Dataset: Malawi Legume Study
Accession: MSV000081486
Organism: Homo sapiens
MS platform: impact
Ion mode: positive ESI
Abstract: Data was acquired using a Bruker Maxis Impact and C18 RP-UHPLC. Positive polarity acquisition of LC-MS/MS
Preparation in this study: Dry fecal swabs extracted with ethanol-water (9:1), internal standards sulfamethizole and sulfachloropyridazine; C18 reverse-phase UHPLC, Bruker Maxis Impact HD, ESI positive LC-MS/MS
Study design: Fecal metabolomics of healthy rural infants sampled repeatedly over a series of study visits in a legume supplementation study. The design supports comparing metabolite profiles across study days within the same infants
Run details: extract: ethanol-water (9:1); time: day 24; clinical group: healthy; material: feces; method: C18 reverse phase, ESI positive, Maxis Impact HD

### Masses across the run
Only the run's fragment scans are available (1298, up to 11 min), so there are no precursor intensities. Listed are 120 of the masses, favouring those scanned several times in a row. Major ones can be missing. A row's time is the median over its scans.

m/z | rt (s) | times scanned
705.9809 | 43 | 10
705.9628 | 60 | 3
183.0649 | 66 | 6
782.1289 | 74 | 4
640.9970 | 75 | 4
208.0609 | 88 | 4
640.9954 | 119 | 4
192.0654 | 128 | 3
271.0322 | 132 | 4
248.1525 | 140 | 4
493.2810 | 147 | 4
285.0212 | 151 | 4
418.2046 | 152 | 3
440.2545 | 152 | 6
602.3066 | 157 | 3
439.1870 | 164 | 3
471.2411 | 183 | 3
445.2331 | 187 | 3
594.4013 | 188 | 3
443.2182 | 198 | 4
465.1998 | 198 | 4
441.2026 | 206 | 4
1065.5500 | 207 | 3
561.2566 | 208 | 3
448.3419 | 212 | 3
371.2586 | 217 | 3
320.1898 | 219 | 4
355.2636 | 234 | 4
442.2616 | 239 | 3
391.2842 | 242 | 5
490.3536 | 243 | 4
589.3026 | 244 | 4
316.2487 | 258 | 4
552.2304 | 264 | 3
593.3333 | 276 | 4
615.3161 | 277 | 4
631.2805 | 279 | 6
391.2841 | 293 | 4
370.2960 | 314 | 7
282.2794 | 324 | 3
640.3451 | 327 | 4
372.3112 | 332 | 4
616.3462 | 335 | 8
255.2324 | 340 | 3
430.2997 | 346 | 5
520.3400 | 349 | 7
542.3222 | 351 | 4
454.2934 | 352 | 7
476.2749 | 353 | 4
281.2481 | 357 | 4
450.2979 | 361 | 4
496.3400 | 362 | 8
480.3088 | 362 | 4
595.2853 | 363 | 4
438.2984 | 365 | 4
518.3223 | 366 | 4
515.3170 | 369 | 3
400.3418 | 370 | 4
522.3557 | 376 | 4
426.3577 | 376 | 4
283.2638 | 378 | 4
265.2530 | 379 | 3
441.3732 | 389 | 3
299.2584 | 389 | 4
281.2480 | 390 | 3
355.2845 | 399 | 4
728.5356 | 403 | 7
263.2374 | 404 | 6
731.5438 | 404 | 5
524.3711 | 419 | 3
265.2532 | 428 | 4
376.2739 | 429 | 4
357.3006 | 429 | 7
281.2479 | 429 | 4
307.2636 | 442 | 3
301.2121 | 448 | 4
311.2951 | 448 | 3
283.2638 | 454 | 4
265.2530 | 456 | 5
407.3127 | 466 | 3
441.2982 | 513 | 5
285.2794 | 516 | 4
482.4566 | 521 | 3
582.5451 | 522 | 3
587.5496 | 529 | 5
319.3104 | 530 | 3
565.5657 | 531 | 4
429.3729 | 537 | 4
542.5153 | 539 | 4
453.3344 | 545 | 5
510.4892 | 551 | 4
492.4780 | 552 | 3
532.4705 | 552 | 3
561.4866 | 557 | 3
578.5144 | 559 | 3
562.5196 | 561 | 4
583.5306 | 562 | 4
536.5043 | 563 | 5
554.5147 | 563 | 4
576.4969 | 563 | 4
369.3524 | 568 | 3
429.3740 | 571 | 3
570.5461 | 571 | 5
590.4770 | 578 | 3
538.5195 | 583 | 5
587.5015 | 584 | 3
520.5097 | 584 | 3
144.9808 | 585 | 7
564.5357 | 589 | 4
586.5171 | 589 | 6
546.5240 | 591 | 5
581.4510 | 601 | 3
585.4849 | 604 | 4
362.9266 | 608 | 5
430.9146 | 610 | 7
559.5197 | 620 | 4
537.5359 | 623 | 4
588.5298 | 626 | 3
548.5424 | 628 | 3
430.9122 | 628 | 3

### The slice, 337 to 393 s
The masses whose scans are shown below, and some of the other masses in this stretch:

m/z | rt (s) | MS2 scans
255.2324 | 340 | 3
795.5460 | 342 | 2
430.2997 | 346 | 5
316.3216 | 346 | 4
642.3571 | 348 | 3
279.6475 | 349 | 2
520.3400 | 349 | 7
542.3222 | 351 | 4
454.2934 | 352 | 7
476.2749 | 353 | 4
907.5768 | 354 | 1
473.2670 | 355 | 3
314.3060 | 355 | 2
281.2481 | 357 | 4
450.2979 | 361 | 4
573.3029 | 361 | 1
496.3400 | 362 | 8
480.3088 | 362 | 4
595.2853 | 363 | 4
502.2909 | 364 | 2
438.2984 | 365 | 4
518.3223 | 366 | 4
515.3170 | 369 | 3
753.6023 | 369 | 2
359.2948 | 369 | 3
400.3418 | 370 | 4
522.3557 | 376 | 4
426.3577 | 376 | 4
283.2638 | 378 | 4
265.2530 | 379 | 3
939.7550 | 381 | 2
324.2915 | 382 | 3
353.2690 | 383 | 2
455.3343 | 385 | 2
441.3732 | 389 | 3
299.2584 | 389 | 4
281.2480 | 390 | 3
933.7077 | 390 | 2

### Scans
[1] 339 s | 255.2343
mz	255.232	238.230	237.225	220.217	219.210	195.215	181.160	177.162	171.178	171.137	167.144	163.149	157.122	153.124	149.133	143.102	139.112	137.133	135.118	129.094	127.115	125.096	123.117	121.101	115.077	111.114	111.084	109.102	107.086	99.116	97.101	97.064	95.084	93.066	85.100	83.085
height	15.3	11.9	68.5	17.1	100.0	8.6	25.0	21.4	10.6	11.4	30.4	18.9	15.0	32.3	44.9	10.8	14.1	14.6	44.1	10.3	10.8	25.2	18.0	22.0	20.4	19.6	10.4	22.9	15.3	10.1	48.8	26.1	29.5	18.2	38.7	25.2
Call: No confident formula. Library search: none.

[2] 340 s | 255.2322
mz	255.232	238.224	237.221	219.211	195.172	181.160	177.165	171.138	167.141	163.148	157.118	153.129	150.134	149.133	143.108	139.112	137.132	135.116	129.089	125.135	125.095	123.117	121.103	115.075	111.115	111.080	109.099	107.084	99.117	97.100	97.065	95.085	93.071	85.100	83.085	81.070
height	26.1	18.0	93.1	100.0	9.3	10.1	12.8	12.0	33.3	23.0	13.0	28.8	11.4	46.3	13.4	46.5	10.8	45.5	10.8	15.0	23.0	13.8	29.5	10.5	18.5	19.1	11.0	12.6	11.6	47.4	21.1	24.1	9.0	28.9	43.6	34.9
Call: Fragment formulas: 237.221 C16H29O+, 219.211 C16H27+, 139.112 C9H15O+, 135.116 C10H15+, 97.100 C7H13+, 83.085 C6H11+. Composition C16H31O2+; not identified further. Confidence 1.00.

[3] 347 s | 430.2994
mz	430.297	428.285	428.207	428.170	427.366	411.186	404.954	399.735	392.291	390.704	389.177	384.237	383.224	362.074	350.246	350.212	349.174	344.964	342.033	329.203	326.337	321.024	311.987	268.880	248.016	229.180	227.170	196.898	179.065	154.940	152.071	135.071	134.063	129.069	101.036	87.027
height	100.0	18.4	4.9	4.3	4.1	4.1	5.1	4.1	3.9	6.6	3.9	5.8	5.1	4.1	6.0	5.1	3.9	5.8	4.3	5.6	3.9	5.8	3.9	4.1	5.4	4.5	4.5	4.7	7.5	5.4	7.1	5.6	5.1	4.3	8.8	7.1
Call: Fragments with one fitting formula: 152.071 C8H10NO2+. No confident formula. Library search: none.

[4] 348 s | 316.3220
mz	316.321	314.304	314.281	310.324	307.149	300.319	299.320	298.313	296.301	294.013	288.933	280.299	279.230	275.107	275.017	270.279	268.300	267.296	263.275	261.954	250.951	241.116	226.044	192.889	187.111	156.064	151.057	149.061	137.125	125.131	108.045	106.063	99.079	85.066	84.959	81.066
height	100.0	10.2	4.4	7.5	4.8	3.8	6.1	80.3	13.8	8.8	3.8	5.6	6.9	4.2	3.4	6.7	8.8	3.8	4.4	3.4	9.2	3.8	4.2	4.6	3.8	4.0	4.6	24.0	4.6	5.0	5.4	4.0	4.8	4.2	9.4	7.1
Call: Assigned product ions: 270.279 C17H36NO+, 268.300 C18H38N+. Best ion formula, uncertain: C19H42NO2+.

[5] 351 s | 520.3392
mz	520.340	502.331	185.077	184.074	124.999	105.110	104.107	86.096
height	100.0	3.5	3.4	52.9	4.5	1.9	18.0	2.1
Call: Assigned ions: 184.074 C5H15NO4P+, 124.999 C2H6O4P+, 104.107 C5H14NO+. Fragments are those of a lysophosphatidylcholine. Mass fits LPC 18:2, C26H50NO7P, as [M+H]+. Double-bond position and branching are not determined.

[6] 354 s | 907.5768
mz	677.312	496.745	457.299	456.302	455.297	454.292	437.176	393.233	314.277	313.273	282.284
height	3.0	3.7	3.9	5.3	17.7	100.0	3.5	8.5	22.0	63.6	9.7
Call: Peaks explained: 454.292 C21H45NO7P+, 313.273 C19H37O3+. Composition C42H89N2O14P2+; not identified further. Confidence 1.00. Class: Glycerophospholipids.

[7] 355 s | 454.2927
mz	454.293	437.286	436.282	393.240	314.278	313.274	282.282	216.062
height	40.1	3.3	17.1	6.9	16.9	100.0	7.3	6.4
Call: LPE 16:0, C21H44NO7P, [M+H]+; lysophosphatidylethanolamine by its class-specific fragments.

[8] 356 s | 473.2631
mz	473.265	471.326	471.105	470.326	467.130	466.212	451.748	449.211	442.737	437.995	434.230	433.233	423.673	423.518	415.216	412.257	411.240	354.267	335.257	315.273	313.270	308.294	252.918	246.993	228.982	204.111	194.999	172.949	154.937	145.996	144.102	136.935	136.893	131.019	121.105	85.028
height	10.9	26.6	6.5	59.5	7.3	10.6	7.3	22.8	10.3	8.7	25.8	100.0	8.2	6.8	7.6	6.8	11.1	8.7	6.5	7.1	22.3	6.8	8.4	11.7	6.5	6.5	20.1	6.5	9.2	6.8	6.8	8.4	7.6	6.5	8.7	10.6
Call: Fragments with one fitting formula: 144.102 C7H14NO2+, 85.028 C4H5O2+. No confident formula. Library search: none.

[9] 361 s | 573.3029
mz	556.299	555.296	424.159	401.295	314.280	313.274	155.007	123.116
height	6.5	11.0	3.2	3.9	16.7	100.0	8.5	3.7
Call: Likely the lipid LPI 16:0 (C25H49O12P, [M+H]+). Confidence 0.83.

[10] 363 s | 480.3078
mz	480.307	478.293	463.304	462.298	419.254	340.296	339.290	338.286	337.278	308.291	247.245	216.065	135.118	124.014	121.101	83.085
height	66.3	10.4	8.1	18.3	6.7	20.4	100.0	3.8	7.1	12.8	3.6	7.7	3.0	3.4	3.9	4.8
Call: Level 3: LPE 18:1 | C23H46NO7P | [M+H]+. Double-bond position and branching are not determined.

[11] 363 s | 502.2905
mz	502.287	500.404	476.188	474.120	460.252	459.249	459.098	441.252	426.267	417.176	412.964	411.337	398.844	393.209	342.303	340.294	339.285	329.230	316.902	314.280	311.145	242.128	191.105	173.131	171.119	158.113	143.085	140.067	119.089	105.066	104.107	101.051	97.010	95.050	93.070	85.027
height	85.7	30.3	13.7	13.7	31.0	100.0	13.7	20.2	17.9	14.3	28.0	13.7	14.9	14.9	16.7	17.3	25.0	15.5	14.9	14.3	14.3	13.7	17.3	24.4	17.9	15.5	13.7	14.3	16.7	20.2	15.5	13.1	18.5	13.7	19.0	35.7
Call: Comes out with scan 10, and together they fit one molecule, C23H46NO7P, as [M+H]+ there and [M+Na]+ here. A weak lead: LPE 18:1, C23H46NO7P, [M+Na]+.

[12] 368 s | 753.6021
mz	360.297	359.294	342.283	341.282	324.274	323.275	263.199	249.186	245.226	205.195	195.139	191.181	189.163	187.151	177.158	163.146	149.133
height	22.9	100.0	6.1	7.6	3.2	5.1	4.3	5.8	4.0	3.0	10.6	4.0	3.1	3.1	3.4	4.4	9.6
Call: Composition C48H81O6+; not identified further. A better scan would help confirm this. Confidence 0.96.

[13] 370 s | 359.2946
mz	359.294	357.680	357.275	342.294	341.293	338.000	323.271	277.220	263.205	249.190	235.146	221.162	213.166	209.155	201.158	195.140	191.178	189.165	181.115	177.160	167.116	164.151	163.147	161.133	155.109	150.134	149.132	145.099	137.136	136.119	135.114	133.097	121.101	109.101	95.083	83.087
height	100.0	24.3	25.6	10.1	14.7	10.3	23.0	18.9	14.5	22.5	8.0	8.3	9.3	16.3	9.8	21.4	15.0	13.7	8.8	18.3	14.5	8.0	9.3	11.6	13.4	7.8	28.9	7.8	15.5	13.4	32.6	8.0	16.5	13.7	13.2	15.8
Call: Composition C24H39O2+; not identified further.

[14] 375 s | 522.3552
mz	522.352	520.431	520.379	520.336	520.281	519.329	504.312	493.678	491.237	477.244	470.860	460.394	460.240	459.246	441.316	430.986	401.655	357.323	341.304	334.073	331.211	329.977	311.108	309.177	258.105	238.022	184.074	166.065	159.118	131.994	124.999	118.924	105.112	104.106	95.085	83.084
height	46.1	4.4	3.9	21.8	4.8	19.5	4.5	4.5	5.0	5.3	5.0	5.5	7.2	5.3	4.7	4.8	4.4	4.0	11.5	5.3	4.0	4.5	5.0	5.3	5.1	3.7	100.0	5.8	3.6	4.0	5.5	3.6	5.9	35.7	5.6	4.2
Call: LPC 18:1, C26H52NO7P, [M+H]+; lysophosphatidylcholine by its class-specific fragments.

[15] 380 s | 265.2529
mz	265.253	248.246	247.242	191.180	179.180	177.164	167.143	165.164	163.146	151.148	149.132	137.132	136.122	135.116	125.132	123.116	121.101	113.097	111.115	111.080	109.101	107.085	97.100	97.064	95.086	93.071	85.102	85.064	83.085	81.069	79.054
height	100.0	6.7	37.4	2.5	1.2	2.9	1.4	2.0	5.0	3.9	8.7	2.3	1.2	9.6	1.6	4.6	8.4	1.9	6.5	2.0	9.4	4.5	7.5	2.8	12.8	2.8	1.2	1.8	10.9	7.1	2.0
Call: Composition C18H33O+; not identified further. Confidence 1.00. Class: Fatty Acyls.

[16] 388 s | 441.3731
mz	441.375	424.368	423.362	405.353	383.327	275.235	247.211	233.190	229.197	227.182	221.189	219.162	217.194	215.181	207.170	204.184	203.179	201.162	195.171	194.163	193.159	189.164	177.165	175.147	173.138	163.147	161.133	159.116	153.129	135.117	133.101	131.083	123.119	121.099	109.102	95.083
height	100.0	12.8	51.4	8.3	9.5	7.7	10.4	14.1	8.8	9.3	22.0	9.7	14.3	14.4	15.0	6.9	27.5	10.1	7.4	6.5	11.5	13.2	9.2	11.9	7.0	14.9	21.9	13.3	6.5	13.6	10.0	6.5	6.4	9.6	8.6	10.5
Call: Assigned ions: 423.362 C30H47O+, 221.189 C15H25O+, 203.179 C15H23+. Composition C30H49O2+; not identified further. Confidence 1.00.

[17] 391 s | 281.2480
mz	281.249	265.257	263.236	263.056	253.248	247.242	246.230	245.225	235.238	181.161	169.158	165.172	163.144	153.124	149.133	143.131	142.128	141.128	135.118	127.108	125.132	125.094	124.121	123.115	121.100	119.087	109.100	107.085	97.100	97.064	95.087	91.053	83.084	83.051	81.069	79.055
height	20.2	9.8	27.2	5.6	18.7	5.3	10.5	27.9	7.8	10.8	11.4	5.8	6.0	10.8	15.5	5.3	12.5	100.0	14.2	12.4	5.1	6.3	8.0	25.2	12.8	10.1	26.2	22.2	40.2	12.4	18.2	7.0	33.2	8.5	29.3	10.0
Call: Composition C18H33O2+; not identified further. A better scan would help confirm this. Confidence 0.98.

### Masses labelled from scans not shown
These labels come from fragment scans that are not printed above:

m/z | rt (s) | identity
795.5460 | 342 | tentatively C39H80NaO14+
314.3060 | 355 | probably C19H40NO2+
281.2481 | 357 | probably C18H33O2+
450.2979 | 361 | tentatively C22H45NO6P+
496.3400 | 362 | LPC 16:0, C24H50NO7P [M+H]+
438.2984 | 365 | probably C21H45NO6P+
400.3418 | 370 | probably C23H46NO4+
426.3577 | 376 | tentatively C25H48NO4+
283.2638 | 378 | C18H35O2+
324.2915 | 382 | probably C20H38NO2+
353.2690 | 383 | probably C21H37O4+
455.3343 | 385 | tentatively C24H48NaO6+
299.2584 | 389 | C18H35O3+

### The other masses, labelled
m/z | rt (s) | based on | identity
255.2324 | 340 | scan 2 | C16H31O2+
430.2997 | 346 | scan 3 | not assigned
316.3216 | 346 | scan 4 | tentatively C19H42NO2+
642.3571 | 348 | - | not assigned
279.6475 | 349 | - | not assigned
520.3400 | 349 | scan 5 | LPC 18:2, C26H50NO7P [M+H]+
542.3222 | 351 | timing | probably [M+Na]+ of the molecule that gives 520.3400 (LPC 18:2)
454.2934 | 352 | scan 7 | LPE 16:0, C21H44NO7P [M+H]+
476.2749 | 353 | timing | probably [M+Na]+ of the molecule that gives 454.2934 (LPE 16:0)
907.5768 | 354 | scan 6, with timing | probably [2M+H]+ of the molecule that gives 454.2934 (LPE 16:0)
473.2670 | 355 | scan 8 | not assigned
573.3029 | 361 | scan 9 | likely LPI 16:0, C25H49O12P [M+H]+
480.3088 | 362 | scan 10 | LPE 18:1, C23H46NO7P [M+H]+
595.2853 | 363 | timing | probably [M+Na]+ of the molecule that gives 573.3029 (likely LPI 16:0)
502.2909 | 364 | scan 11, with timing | probably [M+Na]+ of the molecule that gives 480.3088 (LPE 18:1)
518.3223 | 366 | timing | probably [M+Na]+ of the molecule that gives 496.3400 (LPC 16:0)
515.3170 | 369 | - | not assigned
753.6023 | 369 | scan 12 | probably C48H81O6+
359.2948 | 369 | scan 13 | probably C24H39O2+
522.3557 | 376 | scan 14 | LPC 18:1, C26H52NO7P [M+H]+
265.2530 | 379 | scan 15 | C18H33O+
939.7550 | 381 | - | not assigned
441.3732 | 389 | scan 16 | C30H49O2+
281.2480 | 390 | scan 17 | probably C18H33O2+
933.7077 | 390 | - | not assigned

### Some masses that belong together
- At 349 s, 2 masses probably come from one molecule, LPC 18:2 (C26H50NO7P): 520.3400 [M+H]+ and 542.3222 [M+Na]+.
- At 352 s, 3 masses probably come from one molecule, LPE 16:0 (C21H44NO7P): 454.2934 [M+H]+, 476.2749 [M+Na]+ and 907.5768 [2M+H]+.
- At 361 s, 2 masses probably come from one molecule, likely LPI 16:0 (C25H49O12P): 573.3029 [M+H]+ and 595.2853 [M+Na]+.
- At 362 s, 2 masses probably come from one molecule, LPC 16:0 (C24H50NO7P): 496.3400 [M+H]+ and 518.3223 [M+Na]+.
- At 362 s, 2 masses probably come from one molecule, LPE 18:1 (C23H46NO7P): 480.3088 [M+H]+ and 502.2909 [M+Na]+.